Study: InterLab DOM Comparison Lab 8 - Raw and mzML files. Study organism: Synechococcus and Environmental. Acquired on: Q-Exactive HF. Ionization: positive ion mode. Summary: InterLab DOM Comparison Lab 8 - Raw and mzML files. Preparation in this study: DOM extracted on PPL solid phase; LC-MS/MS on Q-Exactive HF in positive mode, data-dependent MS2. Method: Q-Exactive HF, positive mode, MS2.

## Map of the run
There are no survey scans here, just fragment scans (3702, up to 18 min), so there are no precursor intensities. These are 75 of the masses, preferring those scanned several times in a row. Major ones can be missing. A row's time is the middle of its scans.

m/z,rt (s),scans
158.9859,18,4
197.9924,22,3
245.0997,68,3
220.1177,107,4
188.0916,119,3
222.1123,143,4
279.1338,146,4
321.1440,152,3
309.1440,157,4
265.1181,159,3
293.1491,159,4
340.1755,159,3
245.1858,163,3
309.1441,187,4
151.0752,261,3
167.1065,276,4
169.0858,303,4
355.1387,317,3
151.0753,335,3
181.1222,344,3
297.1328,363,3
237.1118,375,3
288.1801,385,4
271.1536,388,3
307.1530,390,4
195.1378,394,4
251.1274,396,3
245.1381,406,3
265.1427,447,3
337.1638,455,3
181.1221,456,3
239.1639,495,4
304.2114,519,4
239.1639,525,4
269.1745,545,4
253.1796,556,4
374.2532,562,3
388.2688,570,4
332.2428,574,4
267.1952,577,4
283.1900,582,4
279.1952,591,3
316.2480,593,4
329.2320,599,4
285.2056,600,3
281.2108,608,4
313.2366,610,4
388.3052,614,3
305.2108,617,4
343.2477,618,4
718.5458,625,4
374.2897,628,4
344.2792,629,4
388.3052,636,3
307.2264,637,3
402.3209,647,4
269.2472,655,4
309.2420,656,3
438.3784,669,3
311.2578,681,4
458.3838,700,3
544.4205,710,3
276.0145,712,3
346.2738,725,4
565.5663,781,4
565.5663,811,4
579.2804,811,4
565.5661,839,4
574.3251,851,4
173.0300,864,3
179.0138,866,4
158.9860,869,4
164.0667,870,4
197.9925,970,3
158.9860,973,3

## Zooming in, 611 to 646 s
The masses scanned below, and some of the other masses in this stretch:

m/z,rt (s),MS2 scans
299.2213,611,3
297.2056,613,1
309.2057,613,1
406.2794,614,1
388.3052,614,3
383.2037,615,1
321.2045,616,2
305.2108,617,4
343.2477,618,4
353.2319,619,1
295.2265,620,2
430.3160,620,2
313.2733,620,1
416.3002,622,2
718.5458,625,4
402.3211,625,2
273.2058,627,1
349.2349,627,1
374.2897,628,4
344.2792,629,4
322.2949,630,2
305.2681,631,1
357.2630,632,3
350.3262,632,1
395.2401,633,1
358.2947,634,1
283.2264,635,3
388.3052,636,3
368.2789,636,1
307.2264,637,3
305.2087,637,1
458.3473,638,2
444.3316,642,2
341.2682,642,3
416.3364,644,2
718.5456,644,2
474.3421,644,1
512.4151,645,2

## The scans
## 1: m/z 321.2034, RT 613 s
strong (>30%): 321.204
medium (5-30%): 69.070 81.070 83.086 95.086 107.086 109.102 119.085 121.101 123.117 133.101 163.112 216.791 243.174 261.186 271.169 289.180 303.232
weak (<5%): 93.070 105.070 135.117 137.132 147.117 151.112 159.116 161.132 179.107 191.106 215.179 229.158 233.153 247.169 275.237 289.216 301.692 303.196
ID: Ion formula C17H30NaO4+; adduct and structure open. This ion alone may not settle the call. (p = 0.98).
Peaks:
- m/z 321.204 precursor
- m/z 261.186 C17H25O2+
- m/z 247.169 C16H23O2+
- m/z 243.174 C17H23O+
- m/z 229.158 C16H21O+
- m/z 215.179 C16H23+
- m/z 179.107 C11H15O2+
- m/z 163.112 C11H15O+
- m/z 161.132 C12H17+
- m/z 159.116 C12H15+
- m/z 151.112 C10H15O+
- m/z 147.117 C11H15+
- m/z 137.132 C10H17+
- m/z 135.117 C10H15+
- m/z 133.101 C10H13+
- m/z 123.117 C9H15+
- m/z 121.101 C9H13+
- m/z 119.085 C9H11+
- m/z 109.102 C8H13+
- m/z 107.086 C8H11+
- m/z 105.070 C8H9+
- m/z 95.086 C7H11+
- m/z 93.070 C7H9+
- m/z 83.086 C6H11+
- m/z 81.070 C6H9+
- m/z 69.070 C5H9+

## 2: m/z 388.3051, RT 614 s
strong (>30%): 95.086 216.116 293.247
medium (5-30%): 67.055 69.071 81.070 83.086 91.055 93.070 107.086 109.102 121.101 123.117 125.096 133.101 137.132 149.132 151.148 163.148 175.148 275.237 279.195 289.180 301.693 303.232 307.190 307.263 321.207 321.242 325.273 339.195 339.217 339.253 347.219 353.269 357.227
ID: Likely formula C21H38O5 ([M+NH4]+, ion C21H42NO5+). (p = 0.72).
Peaks:
- m/z 353.269 C21H37O4+ (loss of H2O + NH3)
- m/z 339.253 C20H35O4+
- m/z 325.273 C20H37O3+ (loss of CH5NO2)
- m/z 321.242 C20H33O3+
- m/z 307.263 C20H35O2+
- m/z 303.232 C20H31O2+
- m/z 293.247 C19H33O2+
- m/z 275.237 C19H31O+
- m/z 175.148 C13H19+
- m/z 163.148 C12H19+
- m/z 151.148 C11H19+
- m/z 149.132 C11H17+
- m/z 137.132 C10H17+
- m/z 133.101 C10H13+
- m/z 125.096 C8H13O+
- m/z 123.117 C9H15+
- m/z 121.101 C9H13+
- m/z 109.102 C8H13+
- m/z 107.086 C8H11+
- m/z 95.086 C7H11+
- m/z 93.070 C7H9+
- m/z 91.055 C7H7+
- m/z 83.086 C6H11+
- m/z 81.070 C6H9+
- m/z 69.071 C5H9+
- m/z 67.055 C5H7+

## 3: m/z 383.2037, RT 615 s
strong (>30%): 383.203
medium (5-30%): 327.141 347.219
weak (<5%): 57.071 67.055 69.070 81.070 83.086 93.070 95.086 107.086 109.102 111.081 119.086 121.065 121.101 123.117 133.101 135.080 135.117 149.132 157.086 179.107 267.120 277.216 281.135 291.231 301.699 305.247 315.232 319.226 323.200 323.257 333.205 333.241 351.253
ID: Tentative composition C18H32NaO7+. This ion alone may not settle the call. (p = 0.84).
Peaks:
- m/z 383.203 precursor
- m/z 327.141 C14H24NaO7+ (loss of C4H8)
- m/z 267.120 C12H20NaO5+
- m/z 179.107 C11H15O2+
- m/z 157.086 C8H13O3+
- m/z 149.132 C11H17+
- m/z 135.117 C10H15+
- m/z 135.080 C9H11O+
- m/z 133.101 C10H13+
- m/z 123.117 C9H15+
- m/z 121.101 C9H13+
- m/z 121.065 C8H9O+
- m/z 119.086 C9H11+
- m/z 111.081 C7H11O+
- m/z 109.102 C8H13+
- m/z 107.086 C8H11+
- m/z 95.086 C7H11+
- m/z 93.070 C7H9+
- m/z 83.086 C6H11+
- m/z 81.070 C6H9+
- m/z 69.070 C5H9+
- m/z 67.055 C5H7+
- m/z 57.071 C4H9+

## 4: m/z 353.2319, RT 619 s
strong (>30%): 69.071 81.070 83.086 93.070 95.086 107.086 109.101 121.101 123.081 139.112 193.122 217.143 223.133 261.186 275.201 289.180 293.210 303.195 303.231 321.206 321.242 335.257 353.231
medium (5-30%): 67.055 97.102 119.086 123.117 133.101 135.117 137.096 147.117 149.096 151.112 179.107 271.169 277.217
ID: Likely formula C20H32O5 ([M+H]+, ion C20H33O5+). (p = 0.78).
Peaks:
- m/z 353.231 precursor
- m/z 321.206 C19H29O4+ (loss of CH4O)
- m/z 289.180 C18H25O3+
- m/z 277.217 C18H29O2+ (loss of C2H4O3)
- m/z 275.201 C18H27O2+ (loss of C2H6O3)
- m/z 271.169 C18H23O2+
- m/z 261.186 C17H25O2+ (loss of C3H8O3)
- m/z 223.133 C13H19O3+
- m/z 217.143 C11H21O4+
- m/z 193.122 C12H17O2+
- m/z 179.107 C11H15O2+
- m/z 151.112 C10H15O+
- m/z 149.096 C10H13O+
- m/z 147.117 C11H15+
- m/z 139.112 C9H15O+
- m/z 137.096 C9H13O+
- m/z 135.117 C10H15+
- m/z 133.101 C10H13+
- m/z 123.117 C9H15+
- m/z 123.081 C8H11O+
- m/z 121.101 C9H13+
- m/z 119.086 C9H11+
- m/z 109.101 C8H13+
- m/z 107.086 C8H11+
- m/z 97.102 C7H13+
- m/z 95.086 C7H11+
- m/z 93.070 C7H9+
- m/z 83.086 C6H11+
- m/z 81.070 C6H9+
- m/z 69.071 C5H9+
- m/z 67.055 C5H7+

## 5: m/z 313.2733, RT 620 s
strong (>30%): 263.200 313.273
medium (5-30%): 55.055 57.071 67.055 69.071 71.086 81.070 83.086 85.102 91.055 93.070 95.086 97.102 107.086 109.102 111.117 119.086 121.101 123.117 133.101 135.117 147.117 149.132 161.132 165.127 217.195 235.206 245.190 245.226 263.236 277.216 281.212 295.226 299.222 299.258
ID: Ion formula C19H37O3+; adduct and structure open. A better scan would help confirm this. (p = 0.95).
Peaks:
- m/z 313.273 precursor
- m/z 245.226 C18H29+
- m/z 235.206 C16H27O+
- m/z 217.195 C16H25+
- m/z 165.127 C11H17O+
- m/z 161.132 C12H17+
- m/z 149.132 C11H17+
- m/z 147.117 C11H15+
- m/z 135.117 C10H15+
- m/z 133.101 C10H13+
- m/z 123.117 C9H15+
- m/z 121.101 C9H13+
- m/z 119.086 C9H11+
- m/z 111.117 C8H15+
- m/z 109.102 C8H13+
- m/z 107.086 C8H11+
- m/z 97.102 C7H13+
- m/z 95.086 C7H11+
- m/z 93.070 C7H9+
- m/z 91.055 C7H7+
- m/z 85.102 C6H13+
- m/z 83.086 C6H11+
- m/z 81.070 C6H9+
- m/z 71.086 C5H11+
- m/z 69.071 C5H9+
- m/z 67.055 C5H7+
- m/z 57.071 C4H9+
- m/z 55.055 C4H7+

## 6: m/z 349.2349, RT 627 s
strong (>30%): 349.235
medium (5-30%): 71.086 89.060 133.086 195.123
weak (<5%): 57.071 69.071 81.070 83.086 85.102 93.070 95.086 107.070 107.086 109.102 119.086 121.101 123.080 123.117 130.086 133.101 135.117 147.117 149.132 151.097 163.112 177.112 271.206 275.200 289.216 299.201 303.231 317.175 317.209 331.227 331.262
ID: Tentative composition C19H34NaO4+. This ion alone may not settle the call. (p = 0.71).
Peaks:
- m/z 349.235 precursor
- m/z 317.209 C18H30NaO3+ (loss of CH4O)
- m/z 289.216 C19H29O2+
- m/z 275.200 C18H27O2+
- m/z 271.206 C19H27O+
- m/z 163.112 C11H15O+
- m/z 151.097 C6H15O4+
- m/z 149.132 C11H17+
- m/z 147.117 C11H15+
- m/z 135.117 C10H15+
- m/z 133.101 C10H13+
- m/z 123.117 C9H15+
- m/z 123.080 C8H11O+
- m/z 121.101 C9H13+
- m/z 119.086 C9H11+
- m/z 109.102 C8H13+
- m/z 107.086 C8H11+
- m/z 107.070 C4H11O3+
- m/z 95.086 C7H11+
- m/z 93.070 C7H9+
- m/z 85.102 C6H13+
- m/z 83.086 C6H11+
- m/z 81.070 C6H9+
- m/z 71.086 C5H11+
- m/z 69.071 C5H9+
- m/z 57.071 C4H9+

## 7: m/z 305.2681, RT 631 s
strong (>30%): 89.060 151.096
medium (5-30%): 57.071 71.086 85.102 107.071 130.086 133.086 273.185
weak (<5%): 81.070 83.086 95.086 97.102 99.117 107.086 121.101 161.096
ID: [M+H]+ of C17H36O4; probably 2-[2-(2-undecoxyethoxy)ethoxy]ethanol, CCCCCCCCCCCOCCOCCOCCO or a near isomer. (p = 0.71). Class: Organooxygen compounds.
Peaks:
- m/z 151.096 C6H15O4+
- m/z 107.071 C4H11O3+
- m/z 85.102 C6H13+
- m/z 71.086 C5H11+
- m/z 57.071 C4H9+

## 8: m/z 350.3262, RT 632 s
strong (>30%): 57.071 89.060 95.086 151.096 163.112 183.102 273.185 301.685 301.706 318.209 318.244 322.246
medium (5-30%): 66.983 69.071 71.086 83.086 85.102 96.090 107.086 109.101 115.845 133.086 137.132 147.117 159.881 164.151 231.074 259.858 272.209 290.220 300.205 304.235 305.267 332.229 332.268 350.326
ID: Tentative composition C19H44NO4+.

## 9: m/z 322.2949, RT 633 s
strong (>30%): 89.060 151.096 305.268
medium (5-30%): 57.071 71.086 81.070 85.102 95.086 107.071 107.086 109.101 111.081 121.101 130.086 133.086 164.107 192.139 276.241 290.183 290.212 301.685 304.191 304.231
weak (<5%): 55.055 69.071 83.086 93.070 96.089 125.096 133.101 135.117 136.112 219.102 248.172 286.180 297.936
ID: Elutes with scan 7, and the two masses fit one molecule, C17H36O4, as [M+H]+ there and [M+NH4]+ here. Tentatively 2-[2-(2-undecoxyethoxy)ethoxy]ethanol, CCCCCCCCCCCOCCOCCOCCO or a related isomer (C17H36O4, [M+NH4]+). (p = 0.68). Class: Organooxygen compounds.
Peaks:
- m/z 305.268 C17H37O4+ (loss of NH3)
- m/z 151.096 C6H15O4+
- m/z 125.096 C8H13O+
- m/z 121.101 C9H13+
- m/z 111.081 C7H11O+
- m/z 109.101 C8H13+
- m/z 107.086 C8H11+
- m/z 107.071 C4H11O3+
- m/z 95.086 C7H11+
- m/z 93.070 C7H9+
- m/z 85.102 C6H13+
- m/z 83.086 C6H11+
- m/z 81.070 C6H9+
- m/z 71.086 C5H11+
- m/z 69.071 C5H9+
- m/z 57.071 C4H9+
- m/z 55.055 C4H7+

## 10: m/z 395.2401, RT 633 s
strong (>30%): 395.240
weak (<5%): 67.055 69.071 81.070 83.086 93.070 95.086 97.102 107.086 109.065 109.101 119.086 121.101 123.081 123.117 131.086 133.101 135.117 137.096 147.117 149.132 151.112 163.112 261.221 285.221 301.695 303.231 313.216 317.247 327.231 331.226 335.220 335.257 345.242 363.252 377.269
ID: Likely formula C20H36O6 ([M+Na]+, ion C20H36NaO6+). This ion alone may not settle the call. (p = 0.79).
Peaks:
- m/z 395.240 precursor
- m/z 335.220 C18H32NaO4+ (loss of C2H4O2)
- m/z 303.231 C18H32NaO2+ (loss of C2H4O4)
- m/z 261.221 C18H29O+
- m/z 163.112 C11H15O+
- m/z 151.112 C10H15O+
- m/z 149.132 C11H17+
- m/z 147.117 C11H15+
- m/z 137.096 C9H13O+
- m/z 135.117 C10H15+
- m/z 133.101 C10H13+
- m/z 131.086 C10H11+
- m/z 123.117 C9H15+
- m/z 123.081 C8H11O+
- m/z 121.101 C9H13+
- m/z 119.086 C9H11+
- m/z 109.101 C8H13+
- m/z 109.065 C7H9O+
- m/z 107.086 C8H11+
- m/z 97.102 C7H13+
- m/z 95.086 C7H11+
- m/z 93.070 C7H9+
- m/z 83.086 C6H11+
- m/z 81.070 C6H9+
- m/z 69.071 C5H9+
- m/z 67.055 C5H7+

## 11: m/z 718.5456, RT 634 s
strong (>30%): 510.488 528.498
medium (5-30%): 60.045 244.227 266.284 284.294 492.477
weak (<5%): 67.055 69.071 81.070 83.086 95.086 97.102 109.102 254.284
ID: Likely formula C39H75NO10 ([M+H]+, ion C39H76NO10+). (p = 0.93).
Peaks:
- m/z 528.498 C32H66NO4+
- m/z 510.488 C32H64NO3+
- m/z 492.477 C32H62NO2+
- m/z 284.294 C18H38NO+
- m/z 266.284 C18H36N+
- m/z 244.227 C14H30NO2+
- m/z 95.086 C7H11+
- m/z 81.070 C6H9+
- m/z 60.045 C2H6NO+
Chance of each structure for C39H75NO10 [M+H]+:
- CCCCCCCCCCCCCCCC(O)C(COC1OC(C(=O)OC)C(O)C(O)C1O)NC(=O)C(O)CCCCCCCCCCCC, p=0.16
- something else, p=0.84

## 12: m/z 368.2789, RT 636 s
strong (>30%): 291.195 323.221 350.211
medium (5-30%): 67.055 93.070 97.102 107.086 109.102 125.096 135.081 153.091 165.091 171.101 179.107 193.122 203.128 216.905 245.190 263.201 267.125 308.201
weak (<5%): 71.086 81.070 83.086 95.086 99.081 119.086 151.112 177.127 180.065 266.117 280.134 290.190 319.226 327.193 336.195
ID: Likely formula C21H34O4 ([M+NH4]+, ion C21H38NO4+). (p = 0.87).
Peaks:
- m/z 323.221 C19H31O4+ (loss of C2H7N)
- m/z 291.195 C18H27O3+
- m/z 263.201 C17H27O2+
- m/z 203.128 C10H19O4+
- m/z 193.122 C12H17O2+
- m/z 179.107 C11H15O2+
- m/z 171.101 C9H15O3+
- m/z 165.091 C10H13O2+
- m/z 153.091 C9H13O2+
- m/z 151.112 C10H15O+
- m/z 135.081 C9H11O+
- m/z 125.096 C8H13O+
- m/z 109.102 C8H13+
- m/z 107.086 C8H11+
- m/z 97.102 C7H13+
- m/z 95.086 C7H11+
- m/z 93.070 C7H9+
- m/z 81.070 C6H9+
- m/z 67.055 C5H7+

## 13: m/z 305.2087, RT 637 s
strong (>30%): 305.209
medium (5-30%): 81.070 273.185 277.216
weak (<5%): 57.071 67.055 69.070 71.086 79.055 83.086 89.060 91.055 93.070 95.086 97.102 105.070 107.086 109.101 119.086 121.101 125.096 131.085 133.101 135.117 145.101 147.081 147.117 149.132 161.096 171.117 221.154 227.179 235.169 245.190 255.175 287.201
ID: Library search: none. No confident formula. Low-mass fragments fit 149.132 C11H17+, 135.117 C10H15+, 125.096 C8H13O+, 121.101 C9H13+, 109.101 C8H13+, 107.086 C8H11+, 105.070 C8H9+, 97.102 C7H13+, 95.086 C7H11+, 93.070 C7H9+, 91.055 C7H7+, 89.060 C4H9O2+, 83.086 C6H11+, 81.070 C6H9+, 79.055 C6H7+, 71.086 C5H11+. Commonly read as 91.055 (benzyl or tropylium), 89.060 (polyethylene glycol unit), though other structures fit.

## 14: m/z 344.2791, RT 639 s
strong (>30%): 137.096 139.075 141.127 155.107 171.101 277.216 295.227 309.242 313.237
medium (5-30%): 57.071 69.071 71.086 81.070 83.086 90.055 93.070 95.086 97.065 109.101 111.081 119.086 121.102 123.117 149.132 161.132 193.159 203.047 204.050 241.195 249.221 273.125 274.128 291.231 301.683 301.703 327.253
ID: Likely formula C19H34O4 ([M+NH4]+, ion C19H38NO4+). (p = 0.80).
Peaks:
- m/z 327.253 C19H35O4+ (loss of NH3)
- m/z 313.237 C18H33O4+ (loss of CH5N)
- m/z 295.227 C18H31O3+
- m/z 277.216 C18H29O2+
- m/z 249.221 C17H29O+
- m/z 241.195 C18H25+
- m/z 171.101 C9H15O3+
- m/z 161.132 C12H17+
- m/z 155.107 C9H15O2+
- m/z 149.132 C11H17+
- m/z 141.127 C9H17O+
- m/z 139.075 C8H11O2+
- m/z 137.096 C9H13O+
- m/z 123.117 C9H15+
- m/z 121.102 C9H13+
- m/z 119.086 C9H11+
- m/z 111.081 C7H11O+
- m/z 109.101 C8H13+
- m/z 97.065 C6H9O+
- m/z 95.086 C7H11+
- m/z 93.070 C7H9+
- m/z 83.086 C6H11+
- m/z 81.070 C6H9+
- m/z 71.086 C5H11+
- m/z 69.071 C5H9+
- m/z 57.071 C4H9+

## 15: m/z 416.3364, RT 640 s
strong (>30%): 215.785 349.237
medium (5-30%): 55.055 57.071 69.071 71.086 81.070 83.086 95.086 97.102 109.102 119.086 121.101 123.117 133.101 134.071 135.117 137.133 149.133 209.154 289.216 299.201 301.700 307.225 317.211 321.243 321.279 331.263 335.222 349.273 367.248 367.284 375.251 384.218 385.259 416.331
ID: Ion formula C23H46NO5+; adduct and structure open. A better scan would help confirm this. Some main peaks are unassigned, so the spectrum may be mixed.

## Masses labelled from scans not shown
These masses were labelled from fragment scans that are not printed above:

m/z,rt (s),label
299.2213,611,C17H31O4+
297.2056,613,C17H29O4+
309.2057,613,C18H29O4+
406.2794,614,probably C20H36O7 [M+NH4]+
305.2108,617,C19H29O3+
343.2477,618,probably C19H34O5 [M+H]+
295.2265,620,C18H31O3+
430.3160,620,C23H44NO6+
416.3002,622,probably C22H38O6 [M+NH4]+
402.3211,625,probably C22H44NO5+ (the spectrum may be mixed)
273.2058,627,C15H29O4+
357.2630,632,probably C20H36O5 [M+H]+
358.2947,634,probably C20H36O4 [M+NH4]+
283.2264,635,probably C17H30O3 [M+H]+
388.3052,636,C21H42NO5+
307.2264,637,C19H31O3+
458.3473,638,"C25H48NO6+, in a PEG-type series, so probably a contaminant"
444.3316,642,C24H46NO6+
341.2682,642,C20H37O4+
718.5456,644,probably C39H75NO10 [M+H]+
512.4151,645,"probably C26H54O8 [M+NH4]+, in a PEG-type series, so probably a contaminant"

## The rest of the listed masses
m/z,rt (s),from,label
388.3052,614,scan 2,probably C21H38O5 [M+NH4]+
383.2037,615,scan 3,tentatively C18H32NaO7+
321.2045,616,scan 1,probably C17H30NaO4+
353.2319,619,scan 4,probably C20H32O5 [M+H]+
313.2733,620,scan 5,probably C19H37O3+
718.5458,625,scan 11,probably C39H75NO10 [M+H]+
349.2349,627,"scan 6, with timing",probably [M+Na]+ of the molecule that gives 344.2792 (C19H34O4)
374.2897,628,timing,probably [M+NH4]+ of the molecule that gives 357.2630 (C20H36O5)
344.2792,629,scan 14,probably C19H34O4 [M+NH4]+
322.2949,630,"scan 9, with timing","probably [M+NH4]+ of the molecule that gives 305.2681 (likely 2-[2-(2-undecoxyethoxy)ethoxy]ethanol or an isomer), usually a lab contaminant"
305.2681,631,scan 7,"likely 2-[2-(2-undecoxyethoxy)ethoxy]ethanol or an isomer, C17H36O4 [M+H]+, usually a lab contaminant"
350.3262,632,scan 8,"tentatively C19H44NO4+, in a PEG-type series, so probably a contaminant"
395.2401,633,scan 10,probably C20H36O6 [M+Na]+
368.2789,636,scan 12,probably C21H34O4 [M+NH4]+
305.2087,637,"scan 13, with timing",probably [M+Na]+ of the molecule that gives 283.2264 (C17H30O3)
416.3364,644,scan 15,probably C23H46NO5+ (the spectrum may be mixed)
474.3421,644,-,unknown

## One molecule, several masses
- At 629 s, 2 masses probably come from one molecule, C19H34O4: 344.2792 [M+NH4]+ and 349.2349 [M+Na]+.
- At 631 s, 2 masses probably come from one molecule, likely 2-[2-(2-undecoxyethoxy)ethoxy]ethanol or an isomer (C17H36O4), usually a lab contaminant: 305.2681 [M+H]+ and 322.2949 [M+NH4]+.
- At 632 s, 2 masses probably come from one molecule, C20H36O5: 357.2630 [M+H]+ and 374.2897 [M+NH4]+.
- At 635 s, 2 masses probably come from one molecule, C17H30O3: 283.2264 [M+H]+ and 305.2087 [M+Na]+.